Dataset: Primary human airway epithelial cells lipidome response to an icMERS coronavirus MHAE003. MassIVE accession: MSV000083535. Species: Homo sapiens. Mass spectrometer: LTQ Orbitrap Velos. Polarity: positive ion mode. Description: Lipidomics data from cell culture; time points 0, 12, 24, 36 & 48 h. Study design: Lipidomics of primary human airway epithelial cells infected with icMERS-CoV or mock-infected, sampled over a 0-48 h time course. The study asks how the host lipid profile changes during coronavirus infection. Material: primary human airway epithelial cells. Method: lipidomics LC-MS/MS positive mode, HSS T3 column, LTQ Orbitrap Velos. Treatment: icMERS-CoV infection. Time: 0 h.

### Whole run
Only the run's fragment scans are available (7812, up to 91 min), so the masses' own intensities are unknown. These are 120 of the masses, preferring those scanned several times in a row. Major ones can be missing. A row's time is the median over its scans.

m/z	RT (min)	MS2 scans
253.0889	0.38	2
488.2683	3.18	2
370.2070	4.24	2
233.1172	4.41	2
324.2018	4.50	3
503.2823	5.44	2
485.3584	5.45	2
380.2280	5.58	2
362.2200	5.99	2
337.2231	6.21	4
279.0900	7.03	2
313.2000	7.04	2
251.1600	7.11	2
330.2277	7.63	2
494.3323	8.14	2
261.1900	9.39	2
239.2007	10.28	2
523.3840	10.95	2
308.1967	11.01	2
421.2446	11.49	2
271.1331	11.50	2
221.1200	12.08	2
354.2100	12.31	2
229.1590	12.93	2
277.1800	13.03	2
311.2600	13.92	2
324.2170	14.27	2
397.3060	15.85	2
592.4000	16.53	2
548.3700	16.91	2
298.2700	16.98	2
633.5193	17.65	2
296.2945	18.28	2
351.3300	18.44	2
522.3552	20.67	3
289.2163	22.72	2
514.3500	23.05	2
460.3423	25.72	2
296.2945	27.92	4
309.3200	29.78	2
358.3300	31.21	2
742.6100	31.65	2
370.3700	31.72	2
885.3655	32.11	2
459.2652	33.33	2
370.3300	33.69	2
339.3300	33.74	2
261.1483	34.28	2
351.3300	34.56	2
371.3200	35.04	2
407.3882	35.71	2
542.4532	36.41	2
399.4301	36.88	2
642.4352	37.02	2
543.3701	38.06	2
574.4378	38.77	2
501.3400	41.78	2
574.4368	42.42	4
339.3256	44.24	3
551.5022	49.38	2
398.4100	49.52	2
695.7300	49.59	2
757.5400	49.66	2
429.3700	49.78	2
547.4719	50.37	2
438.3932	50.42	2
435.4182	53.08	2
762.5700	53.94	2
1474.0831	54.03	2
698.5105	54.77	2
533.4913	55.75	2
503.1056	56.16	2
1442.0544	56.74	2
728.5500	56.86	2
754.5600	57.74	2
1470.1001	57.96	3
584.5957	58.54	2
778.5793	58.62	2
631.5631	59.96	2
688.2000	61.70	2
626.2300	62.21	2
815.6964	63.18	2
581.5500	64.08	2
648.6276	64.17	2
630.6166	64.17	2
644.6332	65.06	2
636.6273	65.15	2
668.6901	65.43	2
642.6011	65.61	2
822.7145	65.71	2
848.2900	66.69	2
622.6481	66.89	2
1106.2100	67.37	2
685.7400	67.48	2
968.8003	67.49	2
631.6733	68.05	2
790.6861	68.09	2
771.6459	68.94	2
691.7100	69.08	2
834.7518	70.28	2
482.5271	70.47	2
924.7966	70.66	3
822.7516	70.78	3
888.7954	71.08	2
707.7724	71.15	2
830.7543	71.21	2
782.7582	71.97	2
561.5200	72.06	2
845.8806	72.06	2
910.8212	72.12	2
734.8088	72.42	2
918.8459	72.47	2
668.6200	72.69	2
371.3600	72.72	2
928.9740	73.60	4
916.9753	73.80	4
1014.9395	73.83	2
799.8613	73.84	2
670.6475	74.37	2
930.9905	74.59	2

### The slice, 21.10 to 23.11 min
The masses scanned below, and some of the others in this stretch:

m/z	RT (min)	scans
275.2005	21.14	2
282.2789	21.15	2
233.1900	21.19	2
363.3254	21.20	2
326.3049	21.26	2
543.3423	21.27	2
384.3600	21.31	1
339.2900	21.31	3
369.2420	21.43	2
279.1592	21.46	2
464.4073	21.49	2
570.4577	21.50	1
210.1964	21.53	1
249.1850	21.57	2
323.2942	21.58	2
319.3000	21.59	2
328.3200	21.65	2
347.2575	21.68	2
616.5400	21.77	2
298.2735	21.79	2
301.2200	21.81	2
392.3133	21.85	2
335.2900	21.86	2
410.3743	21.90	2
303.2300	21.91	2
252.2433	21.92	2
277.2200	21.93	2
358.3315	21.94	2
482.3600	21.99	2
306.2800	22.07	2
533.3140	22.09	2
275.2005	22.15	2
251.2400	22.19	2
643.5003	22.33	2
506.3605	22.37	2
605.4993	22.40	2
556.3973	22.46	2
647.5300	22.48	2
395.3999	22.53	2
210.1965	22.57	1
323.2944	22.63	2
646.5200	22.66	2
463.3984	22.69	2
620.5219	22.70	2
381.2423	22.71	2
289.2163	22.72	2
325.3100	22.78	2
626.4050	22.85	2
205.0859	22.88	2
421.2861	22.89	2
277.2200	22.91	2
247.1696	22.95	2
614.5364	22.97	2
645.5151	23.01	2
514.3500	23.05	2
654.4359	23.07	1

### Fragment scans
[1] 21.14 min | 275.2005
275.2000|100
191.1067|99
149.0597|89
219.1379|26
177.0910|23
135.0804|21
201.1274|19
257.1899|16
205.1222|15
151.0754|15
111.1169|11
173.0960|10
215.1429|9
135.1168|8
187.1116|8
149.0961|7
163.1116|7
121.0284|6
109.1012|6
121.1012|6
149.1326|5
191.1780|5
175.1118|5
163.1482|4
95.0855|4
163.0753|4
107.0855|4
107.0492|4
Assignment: Ion formula C18H27O2+; adduct and structure open.
Peaks:
- 95.0855 C7H11+
- 109.1012 C8H13+
- 111.1169 C8H15+
- 121.0284 C7H5O2+
- 121.1012 C9H13+
- 135.0804 C9H11O+
- 135.1168 C10H15+
- 149.0597 C9H9O2+
- 149.0961 C10H13O+
- 149.1326 C11H17+
- 151.0754 C9H11O2+
- 163.0753 C10H11O2+
- 163.1116 C11H15O+
- 163.1482 C12H19+
- 173.0960 C12H13O+
- 175.1118 C12H15O+
- 177.0910 C11H13O2+ loss of C7H14
- 187.1116 C13H15O+ loss of C5H12O
- 191.1067 C12H15O2+ loss of C6H12
- 191.1780 C14H23+ loss of C4H4O2
- 201.1274 C14H17O+ loss of C4H10O
- 205.1222 C13H17O2+ loss of C5H10
- 215.1429 C15H19O+ loss of C3H8O
- 219.1379 C14H19O2+ loss of C4H8
- 257.1899 C18H25O+ loss of H2O
- 275.2000 C18H27O2+ precursor

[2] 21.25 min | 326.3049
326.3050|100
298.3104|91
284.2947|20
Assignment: Ion formula C20H40NO2+; adduct and structure open.
Peaks:
- 284.2947 C18H38NO+ loss of C2H2O
- 298.3104 C19H40NO+ loss of CO
- 326.3050 C20H40NO2+ precursor

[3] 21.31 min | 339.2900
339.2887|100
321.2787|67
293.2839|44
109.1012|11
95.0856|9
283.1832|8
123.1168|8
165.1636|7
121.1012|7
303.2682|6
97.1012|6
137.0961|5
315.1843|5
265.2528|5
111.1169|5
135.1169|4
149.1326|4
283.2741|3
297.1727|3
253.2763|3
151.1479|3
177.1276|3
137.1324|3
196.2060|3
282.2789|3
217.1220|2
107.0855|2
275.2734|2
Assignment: Ion formula C21H39O3+; adduct and structure open.
Peaks:
- 95.0856 C7H11+
- 97.1012 C7H13+
- 109.1012 C8H13+
- 111.1169 C8H15+
- 121.1012 C9H13+
- 123.1168 C9H15+
- 135.1169 C10H15+
- 137.0961 C9H13O+
- 149.1326 C11H17+
- 151.1479 C11H19+
- 165.1636 C12H21+
- 265.2528 C18H33O+ loss of C3H6O2
- 293.2839 C20H37O+ loss of CH2O2
- 303.2682 C21H35O+ loss of 2 H2O
- 321.2787 C21H37O2+ loss of H2O
- 339.2887 C21H39O3+ precursor

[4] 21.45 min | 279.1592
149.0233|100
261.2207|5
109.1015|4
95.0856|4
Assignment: Level 3: C16H22O4 | [M+H]+ | Dibutyl phthalate or isomer | C(=O)(OCCCC)c1ccccc1C(=O)OCCCC. Compound class: Benzene and substituted derivatives.
Peaks:
- 95.0856 C7H11+
- 109.1015 C8H13+
- 149.0233 C8H5O3+

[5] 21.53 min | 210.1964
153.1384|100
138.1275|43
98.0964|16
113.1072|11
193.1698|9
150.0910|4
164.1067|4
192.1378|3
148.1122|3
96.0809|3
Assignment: C12H24N3+; most likely C12H23N3 as [M+H]+. No structure assigned.
Peaks:
- 98.0964 C6H12N+
- 113.1072 C6H13N2+ loss of C6H11N
- 138.1275 C9H16N+ loss of C3H8N2
- 153.1384 C9H17N2+ loss of C3H7N
- 193.1698 C12H21N2+ loss of NH3

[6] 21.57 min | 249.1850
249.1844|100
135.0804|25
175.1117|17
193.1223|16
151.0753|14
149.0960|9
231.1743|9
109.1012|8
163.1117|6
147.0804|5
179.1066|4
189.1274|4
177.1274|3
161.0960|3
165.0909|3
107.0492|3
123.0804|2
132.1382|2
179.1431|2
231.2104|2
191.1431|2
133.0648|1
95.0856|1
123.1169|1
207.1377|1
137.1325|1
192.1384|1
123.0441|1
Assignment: C16H25O2+; most likely C16H24O2 as [M+H]+. No structure assigned.
Peaks:
- 95.0856 C7H11+
- 107.0492 C7H7O+
- 109.1012 C8H13+
- 123.0804 C8H11O+
- 123.1169 C9H15+
- 133.0648 C9H9O+
- 135.0804 C9H11O+
- 147.0804 C10H11O+
- 149.0960 C10H13O+
- 151.0753 C9H11O2+ loss of C7H14
- 161.0960 C11H13O+ loss of C5H12O
- 163.1117 C11H15O+ loss of C5H10O
- 165.0909 C10H13O2+ loss of C6H12
- 175.1117 C12H15O+ loss of C4H10O
- 177.1274 C12H17O+ loss of C4H8O
- 179.1066 C11H15O2+ loss of C5H10
- 179.1431 C12H19O+ loss of C4H6O
- 189.1274 C13H17O+ loss of C3H8O
- 191.1431 C13H19O+ loss of C3H6O
- 193.1223 C12H17O2+ loss of C4H8
- 207.1377 C13H19O2+ loss of C3H6
- 231.1743 C16H23O+ loss of H2O
- 249.1844 C16H25O2+ precursor

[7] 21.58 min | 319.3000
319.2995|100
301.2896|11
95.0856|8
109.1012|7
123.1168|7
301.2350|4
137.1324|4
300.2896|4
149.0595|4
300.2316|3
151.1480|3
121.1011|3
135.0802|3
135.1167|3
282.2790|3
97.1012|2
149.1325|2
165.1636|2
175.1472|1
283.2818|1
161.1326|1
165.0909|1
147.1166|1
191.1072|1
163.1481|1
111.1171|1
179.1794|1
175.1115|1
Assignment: Ion formula C22H39O+; adduct and structure open. Likely class: Fatty Acyls.
Peaks:
- 95.0856 C7H11+
- 97.1012 C7H13+
- 109.1012 C8H13+
- 111.1171 C8H15+
- 121.1011 C9H13+
- 123.1168 C9H15+
- 135.0802 C9H11O+
- 135.1167 C10H15+
- 137.1324 C10H17+
- 147.1166 C11H15+
- 149.1325 C11H17+
- 151.1480 C11H19+
- 161.1326 C12H17+
- 163.1481 C12H19+
- 165.1636 C12H21+
- 175.1472 C13H19+
- 179.1794 C13H23+
- 301.2896 C22H37+ loss of H2O
- 319.2995 C22H39O+ precursor

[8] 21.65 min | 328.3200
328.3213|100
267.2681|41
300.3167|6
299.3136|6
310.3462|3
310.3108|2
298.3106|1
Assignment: Ion formula C20H42NO2+; adduct and structure open.
Peaks:
- 267.2681 C18H35O+ loss of C2H7NO
- 310.3108 C20H40NO+ loss of H2O
- 328.3213 C20H42NO2+ precursor

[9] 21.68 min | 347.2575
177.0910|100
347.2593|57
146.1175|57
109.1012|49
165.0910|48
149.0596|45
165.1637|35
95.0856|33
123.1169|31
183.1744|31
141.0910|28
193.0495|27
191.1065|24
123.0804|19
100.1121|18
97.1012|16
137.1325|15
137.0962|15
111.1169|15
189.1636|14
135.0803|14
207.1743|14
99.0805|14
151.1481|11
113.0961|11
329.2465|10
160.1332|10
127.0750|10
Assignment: C22H35O3+; most likely C22H34O3 as [M+H]+. No structure assigned.
Peaks:
- 95.0856 C7H11+
- 97.1012 C7H13+
- 99.0805 C6H11O+
- 109.1012 C8H13+
- 111.1169 C8H15+
- 113.0961 C7H13O+
- 123.0804 C8H11O+
- 123.1169 C9H15+
- 127.0750 C7H11O2+
- 135.0803 C9H11O+
- 137.0962 C9H13O+
- 137.1325 C10H17+
- 141.0910 C8H13O2+
- 149.0596 C9H9O2+
- 151.1481 C11H19+
- 165.0910 C10H13O2+
- 165.1637 C12H21+
- 177.0910 C11H13O2+
- 183.1744 C12H23O+
- 189.1636 C14H21+
- 191.1065 C12H15O2+
- 207.1743 C14H23O+
- 329.2465 C22H33O2+ loss of H2O
- 347.2593 C22H35O3+ precursor

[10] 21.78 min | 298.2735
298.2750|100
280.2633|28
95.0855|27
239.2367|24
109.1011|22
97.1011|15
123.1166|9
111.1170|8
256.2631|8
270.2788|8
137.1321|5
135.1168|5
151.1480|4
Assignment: C18H36NO2+; most likely C18H35NO2 as [M+H]+. No structure assigned.
Ranked candidates for C18H35NO2 [M+H]+:
- 0.29 N-(2-oxoethyl)hexadecanamide, CCCCCCCCCCCCCCCC(=O)NCC=O
- 0.71 not listed
Peaks:
- 95.0855 C7H11+
- 97.1011 C7H13+
- 109.1011 C8H13+
- 111.1170 C8H15+
- 123.1166 C9H15+
- 135.1168 C10H15+
- 137.1321 C10H17+
- 151.1480 C11H19+
- 239.2367 C16H31O+ loss of C2H5NO
- 256.2631 C16H34NO+ loss of C2H2O
- 270.2788 C17H36NO+ loss of CO
- 280.2633 C18H34NO+ loss of H2O
- 298.2750 C18H36NO2+ precursor

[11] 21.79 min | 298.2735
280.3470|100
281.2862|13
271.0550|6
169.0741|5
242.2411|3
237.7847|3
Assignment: Ion formula C18H36NO2+; adduct and structure open. Much of the strong signal is not assigned to this ion.

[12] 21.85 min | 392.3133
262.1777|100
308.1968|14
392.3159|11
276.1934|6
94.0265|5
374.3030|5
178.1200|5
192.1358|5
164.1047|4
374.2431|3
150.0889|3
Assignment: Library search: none. Tentative formulas, best first: C19H42N3O5+, score 0.19.

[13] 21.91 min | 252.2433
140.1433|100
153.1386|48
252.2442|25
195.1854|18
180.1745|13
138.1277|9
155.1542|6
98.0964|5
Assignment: C15H30N3+; most likely C15H29N3 as [M+H]+. No structure assigned.
Peaks:
- 98.0964 C6H12N+
- 138.1277 C9H16N+
- 140.1433 C9H18N+
- 153.1386 C9H17N2+ loss of C6H13N
- 155.1542 C9H19N2+ loss of C6H11N
- 180.1745 C12H22N+ loss of C3H8N2
- 195.1854 C12H23N2+ loss of C3H7N
- 252.2442 C15H30N3+ precursor

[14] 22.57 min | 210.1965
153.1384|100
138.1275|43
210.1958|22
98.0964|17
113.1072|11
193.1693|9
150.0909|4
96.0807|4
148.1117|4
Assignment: C12H24N3+; most likely C12H23N3 as [M+H]+. No structure assigned.
Peaks:
- 96.0807 C6H10N+
- 98.0964 C6H12N+
- 113.1072 C6H13N2+ loss of C6H11N
- 138.1275 C9H16N+ loss of C3H8N2
- 153.1384 C9H17N2+ loss of C3H7N
- 193.1693 C12H21N2+ loss of NH3
- 210.1958 C12H24N3+ precursor

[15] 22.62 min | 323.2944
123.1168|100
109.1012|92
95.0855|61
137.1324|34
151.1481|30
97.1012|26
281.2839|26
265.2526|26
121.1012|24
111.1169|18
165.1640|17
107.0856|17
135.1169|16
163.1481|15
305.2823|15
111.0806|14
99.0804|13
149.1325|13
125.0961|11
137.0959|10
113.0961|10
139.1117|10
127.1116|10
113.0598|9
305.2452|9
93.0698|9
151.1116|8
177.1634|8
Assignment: Ion formula C21H39O2+; adduct and structure open.
Peaks:
- 93.0698 C7H9+
- 95.0855 C7H11+
- 97.1012 C7H13+
- 99.0804 C6H11O+
- 107.0856 C8H11+
- 109.1012 C8H13+
- 111.0806 C7H11O+
- 111.1169 C8H15+
- 113.0598 C6H9O2+
- 113.0961 C7H13O+
- 121.1012 C9H13+
- 123.1168 C9H15+
- 125.0961 C8H13O+
- 127.1116 C8H15O+
- 135.1169 C10H15+
- 137.0959 C9H13O+
- 137.1324 C10H17+
- 139.1117 C9H15O+
- 149.1325 C11H17+
- 151.1116 C10H15O+
- 151.1481 C11H19+
- 163.1481 C12H19+
- 165.1640 C12H21+
- 177.1634 C13H21+
- 265.2526 C18H33O+ loss of C3H6O
- 281.2839 C19H37O+ loss of C2H2O
- 305.2823 C21H37O+ loss of H2O

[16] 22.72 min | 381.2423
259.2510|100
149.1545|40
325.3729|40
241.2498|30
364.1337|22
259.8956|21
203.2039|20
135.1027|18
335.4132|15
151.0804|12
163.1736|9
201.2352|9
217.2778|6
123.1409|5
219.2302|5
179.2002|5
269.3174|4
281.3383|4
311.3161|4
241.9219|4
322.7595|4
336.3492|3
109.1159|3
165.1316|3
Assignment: Ion formula probably C25H33O3+. This scan alone may not settle the call. Much of the strong signal is not assigned to this ion.

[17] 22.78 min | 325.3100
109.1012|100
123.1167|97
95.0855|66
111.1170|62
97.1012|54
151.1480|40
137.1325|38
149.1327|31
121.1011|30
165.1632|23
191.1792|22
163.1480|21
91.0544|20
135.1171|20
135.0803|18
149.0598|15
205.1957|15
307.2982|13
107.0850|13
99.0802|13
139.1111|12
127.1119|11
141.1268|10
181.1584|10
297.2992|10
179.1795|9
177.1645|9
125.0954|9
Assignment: C21H41O2+; most likely C21H40O2 as [M+H]+. No structure assigned.
Peaks:
- 91.0544 C7H7+
- 95.0855 C7H11+
- 97.1012 C7H13+
- 99.0802 C6H11O+
- 107.0850 C8H11+
- 109.1012 C8H13+
- 111.1170 C8H15+
- 121.1011 C9H13+
- 123.1167 C9H15+
- 125.0954 C8H13O+
- 127.1119 C8H15O+
- 135.1171 C10H15+
- 137.1325 C10H17+
- 139.1111 C9H15O+
- 141.1268 C9H17O+
- 149.1327 C11H17+
- 151.1480 C11H19+
- 163.1480 C12H19+
- 165.1632 C12H21+
- 177.1645 C13H21+
- 179.1795 C13H23+
- 181.1584 C12H21O+
- 307.2982 C21H39O+ loss of H2O

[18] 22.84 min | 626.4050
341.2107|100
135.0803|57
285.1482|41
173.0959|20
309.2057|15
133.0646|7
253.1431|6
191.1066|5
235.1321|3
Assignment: C37H56NO7+; most likely C37H52O7 as [M+NH4]+. No structure assigned. Likely class: Benzene and substituted derivatives.
Peaks:
- 133.0646 C9H9O+
- 135.0803 C9H11O+
- 173.0959 C12H13O+
- 191.1066 C12H15O2+
- 253.1431 C14H21O4+
- 285.1482 C18H21O3+
- 309.2057 C18H29O4+
- 341.2107 C22H29O3+

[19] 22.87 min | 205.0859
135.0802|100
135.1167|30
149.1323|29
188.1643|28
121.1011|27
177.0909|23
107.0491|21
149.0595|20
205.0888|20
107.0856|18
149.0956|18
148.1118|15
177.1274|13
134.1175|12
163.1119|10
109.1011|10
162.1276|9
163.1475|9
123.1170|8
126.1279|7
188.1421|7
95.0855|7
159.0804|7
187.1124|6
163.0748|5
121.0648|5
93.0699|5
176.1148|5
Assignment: Ion formula C12H13O3+; adduct and structure open.
Peaks:
- 93.0699 C7H9+
- 107.0491 C7H7O+ loss of C5H6O2
- 107.0856 C8H11+ loss of C4H2O3
- 121.0648 C8H9O+ loss of C4H4O2
- 121.1011 C9H13+ loss of C3O3
- 135.0802 C9H11O+ loss of C3H2O2
- 149.0595 C9H9O2+ loss of C3H4O
- 149.0956 C10H13O+ loss of C2O2
- 159.0804 C11H11O+ loss of CH2O2
- 163.0748 C10H11O2+ loss of C2H2O
- 177.0909 C11H13O2+ loss of CO

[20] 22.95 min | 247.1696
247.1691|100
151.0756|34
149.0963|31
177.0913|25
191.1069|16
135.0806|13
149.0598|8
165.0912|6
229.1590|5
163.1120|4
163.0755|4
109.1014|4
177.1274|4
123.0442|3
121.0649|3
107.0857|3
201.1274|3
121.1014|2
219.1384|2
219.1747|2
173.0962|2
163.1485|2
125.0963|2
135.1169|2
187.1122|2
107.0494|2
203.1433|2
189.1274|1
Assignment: Ion formula C16H23O2+; adduct and structure open.
Peaks:
- 107.0494 C7H7O+
- 107.0857 C8H11+
- 109.1014 C8H13+
- 121.0649 C8H9O+
- 121.1014 C9H13+
- 123.0442 C7H7O2+
- 125.0963 C8H13O+
- 135.0806 C9H11O+
- 135.1169 C10H15+
- 149.0598 C9H9O2+ loss of C7H14
- 149.0963 C10H13O+ loss of C6H10O
- 151.0756 C9H11O2+ loss of C7H12
- 163.0755 C10H11O2+ loss of C6H12
- 163.1120 C11H15O+ loss of C5H8O
- 163.1485 C12H19+ loss of C4H4O2
- 165.0912 C10H13O2+ loss of C6H10
- 173.0962 C12H13O+ loss of C4H10O
- 177.0913 C11H13O2+ loss of C5H10
- 177.1274 C12H17O+ loss of C4H6O
- 187.1122 C13H15O+ loss of C3H8O
- 189.1274 C13H17O+ loss of C3H6O
- 191.1069 C12H15O2+ loss of C4H8
- 201.1274 C14H17O+ loss of C2H6O
- 203.1433 C14H19O+ loss of C2H4O
- 219.1384 C14H19O2+ loss of C2H4
- 219.1747 C15H23O+ loss of CO
- 229.1590 C16H21O+ loss of H2O
- 247.1691 C16H23O2+ precursor

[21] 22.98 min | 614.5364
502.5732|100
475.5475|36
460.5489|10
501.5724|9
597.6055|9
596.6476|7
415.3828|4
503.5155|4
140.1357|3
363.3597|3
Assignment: Likely inorganic or metal-containing ion. This scan alone may not settle the call.

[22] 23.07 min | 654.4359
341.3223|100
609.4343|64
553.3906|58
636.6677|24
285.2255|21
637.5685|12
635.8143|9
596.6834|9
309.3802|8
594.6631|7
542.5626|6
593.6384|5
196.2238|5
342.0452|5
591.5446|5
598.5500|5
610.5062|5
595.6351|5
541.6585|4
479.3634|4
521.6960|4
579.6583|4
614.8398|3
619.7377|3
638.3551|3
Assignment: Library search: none. Tentative formulas, best first: C39H60NO7+, score 0.19.

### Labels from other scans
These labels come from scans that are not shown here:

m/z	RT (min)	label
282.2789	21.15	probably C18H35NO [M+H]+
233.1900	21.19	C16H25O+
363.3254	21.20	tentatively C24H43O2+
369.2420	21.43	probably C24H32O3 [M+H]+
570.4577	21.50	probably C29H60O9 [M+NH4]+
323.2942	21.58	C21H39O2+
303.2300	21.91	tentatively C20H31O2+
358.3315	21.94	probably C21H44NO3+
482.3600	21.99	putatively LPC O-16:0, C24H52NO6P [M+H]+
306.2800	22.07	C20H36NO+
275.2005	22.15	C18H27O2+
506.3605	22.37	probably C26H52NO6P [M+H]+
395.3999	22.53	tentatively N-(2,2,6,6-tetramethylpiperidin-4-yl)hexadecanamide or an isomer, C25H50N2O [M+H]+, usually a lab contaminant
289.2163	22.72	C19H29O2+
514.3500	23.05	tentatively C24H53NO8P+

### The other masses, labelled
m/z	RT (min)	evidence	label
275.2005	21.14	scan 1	C18H27O2+
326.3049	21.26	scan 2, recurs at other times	C20H40NO2+ (perhaps background, or a peak's tail)
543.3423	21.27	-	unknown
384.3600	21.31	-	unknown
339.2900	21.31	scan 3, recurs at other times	C21H39O3+ (perhaps background, or a peak's tail)
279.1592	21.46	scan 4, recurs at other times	tentatively Dibutyl phthalate or an isomer, C16H22O4 [M+H]+, usually a lab contaminant (perhaps background, or a peak's tail)
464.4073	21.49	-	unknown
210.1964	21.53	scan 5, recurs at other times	probably C12H23N3 [M+H]+ (perhaps background, or a peak's tail)
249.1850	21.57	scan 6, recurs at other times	probably C16H24O2 [M+H]+ (perhaps background, or a peak's tail)
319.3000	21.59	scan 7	C22H39O+
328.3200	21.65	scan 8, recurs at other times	C20H42NO2+ (perhaps background, or a peak's tail)
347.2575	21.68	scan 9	probably C22H34O3 [M+H]+
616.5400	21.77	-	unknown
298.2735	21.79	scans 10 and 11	probably C18H35NO2 [M+H]+
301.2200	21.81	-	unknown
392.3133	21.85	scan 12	unknown
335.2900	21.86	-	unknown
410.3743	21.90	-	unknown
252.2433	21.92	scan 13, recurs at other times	probably C15H29N3 [M+H]+ (perhaps background, or a peak's tail)
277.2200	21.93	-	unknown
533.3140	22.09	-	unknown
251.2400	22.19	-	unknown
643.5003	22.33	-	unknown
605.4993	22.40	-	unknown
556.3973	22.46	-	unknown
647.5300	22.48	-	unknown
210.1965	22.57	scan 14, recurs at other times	probably C12H23N3 [M+H]+ (perhaps background, or a peak's tail)
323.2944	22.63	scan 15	C21H39O2+
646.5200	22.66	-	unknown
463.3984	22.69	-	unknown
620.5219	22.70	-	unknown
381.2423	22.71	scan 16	tentatively C25H33O3+ (the spectrum may be mixed)
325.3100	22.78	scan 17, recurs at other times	probably C21H40O2 [M+H]+ (perhaps background, or a peak's tail)
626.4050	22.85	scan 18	probably C37H52O7 [M+NH4]+
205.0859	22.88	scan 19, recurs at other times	C12H13O3+ (perhaps background, or a peak's tail)
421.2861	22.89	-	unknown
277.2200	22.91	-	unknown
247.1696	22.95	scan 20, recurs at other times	C16H23O2+ (perhaps background, or a peak's tail)
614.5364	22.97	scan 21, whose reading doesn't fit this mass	unknown
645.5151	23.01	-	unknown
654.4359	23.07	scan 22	unknown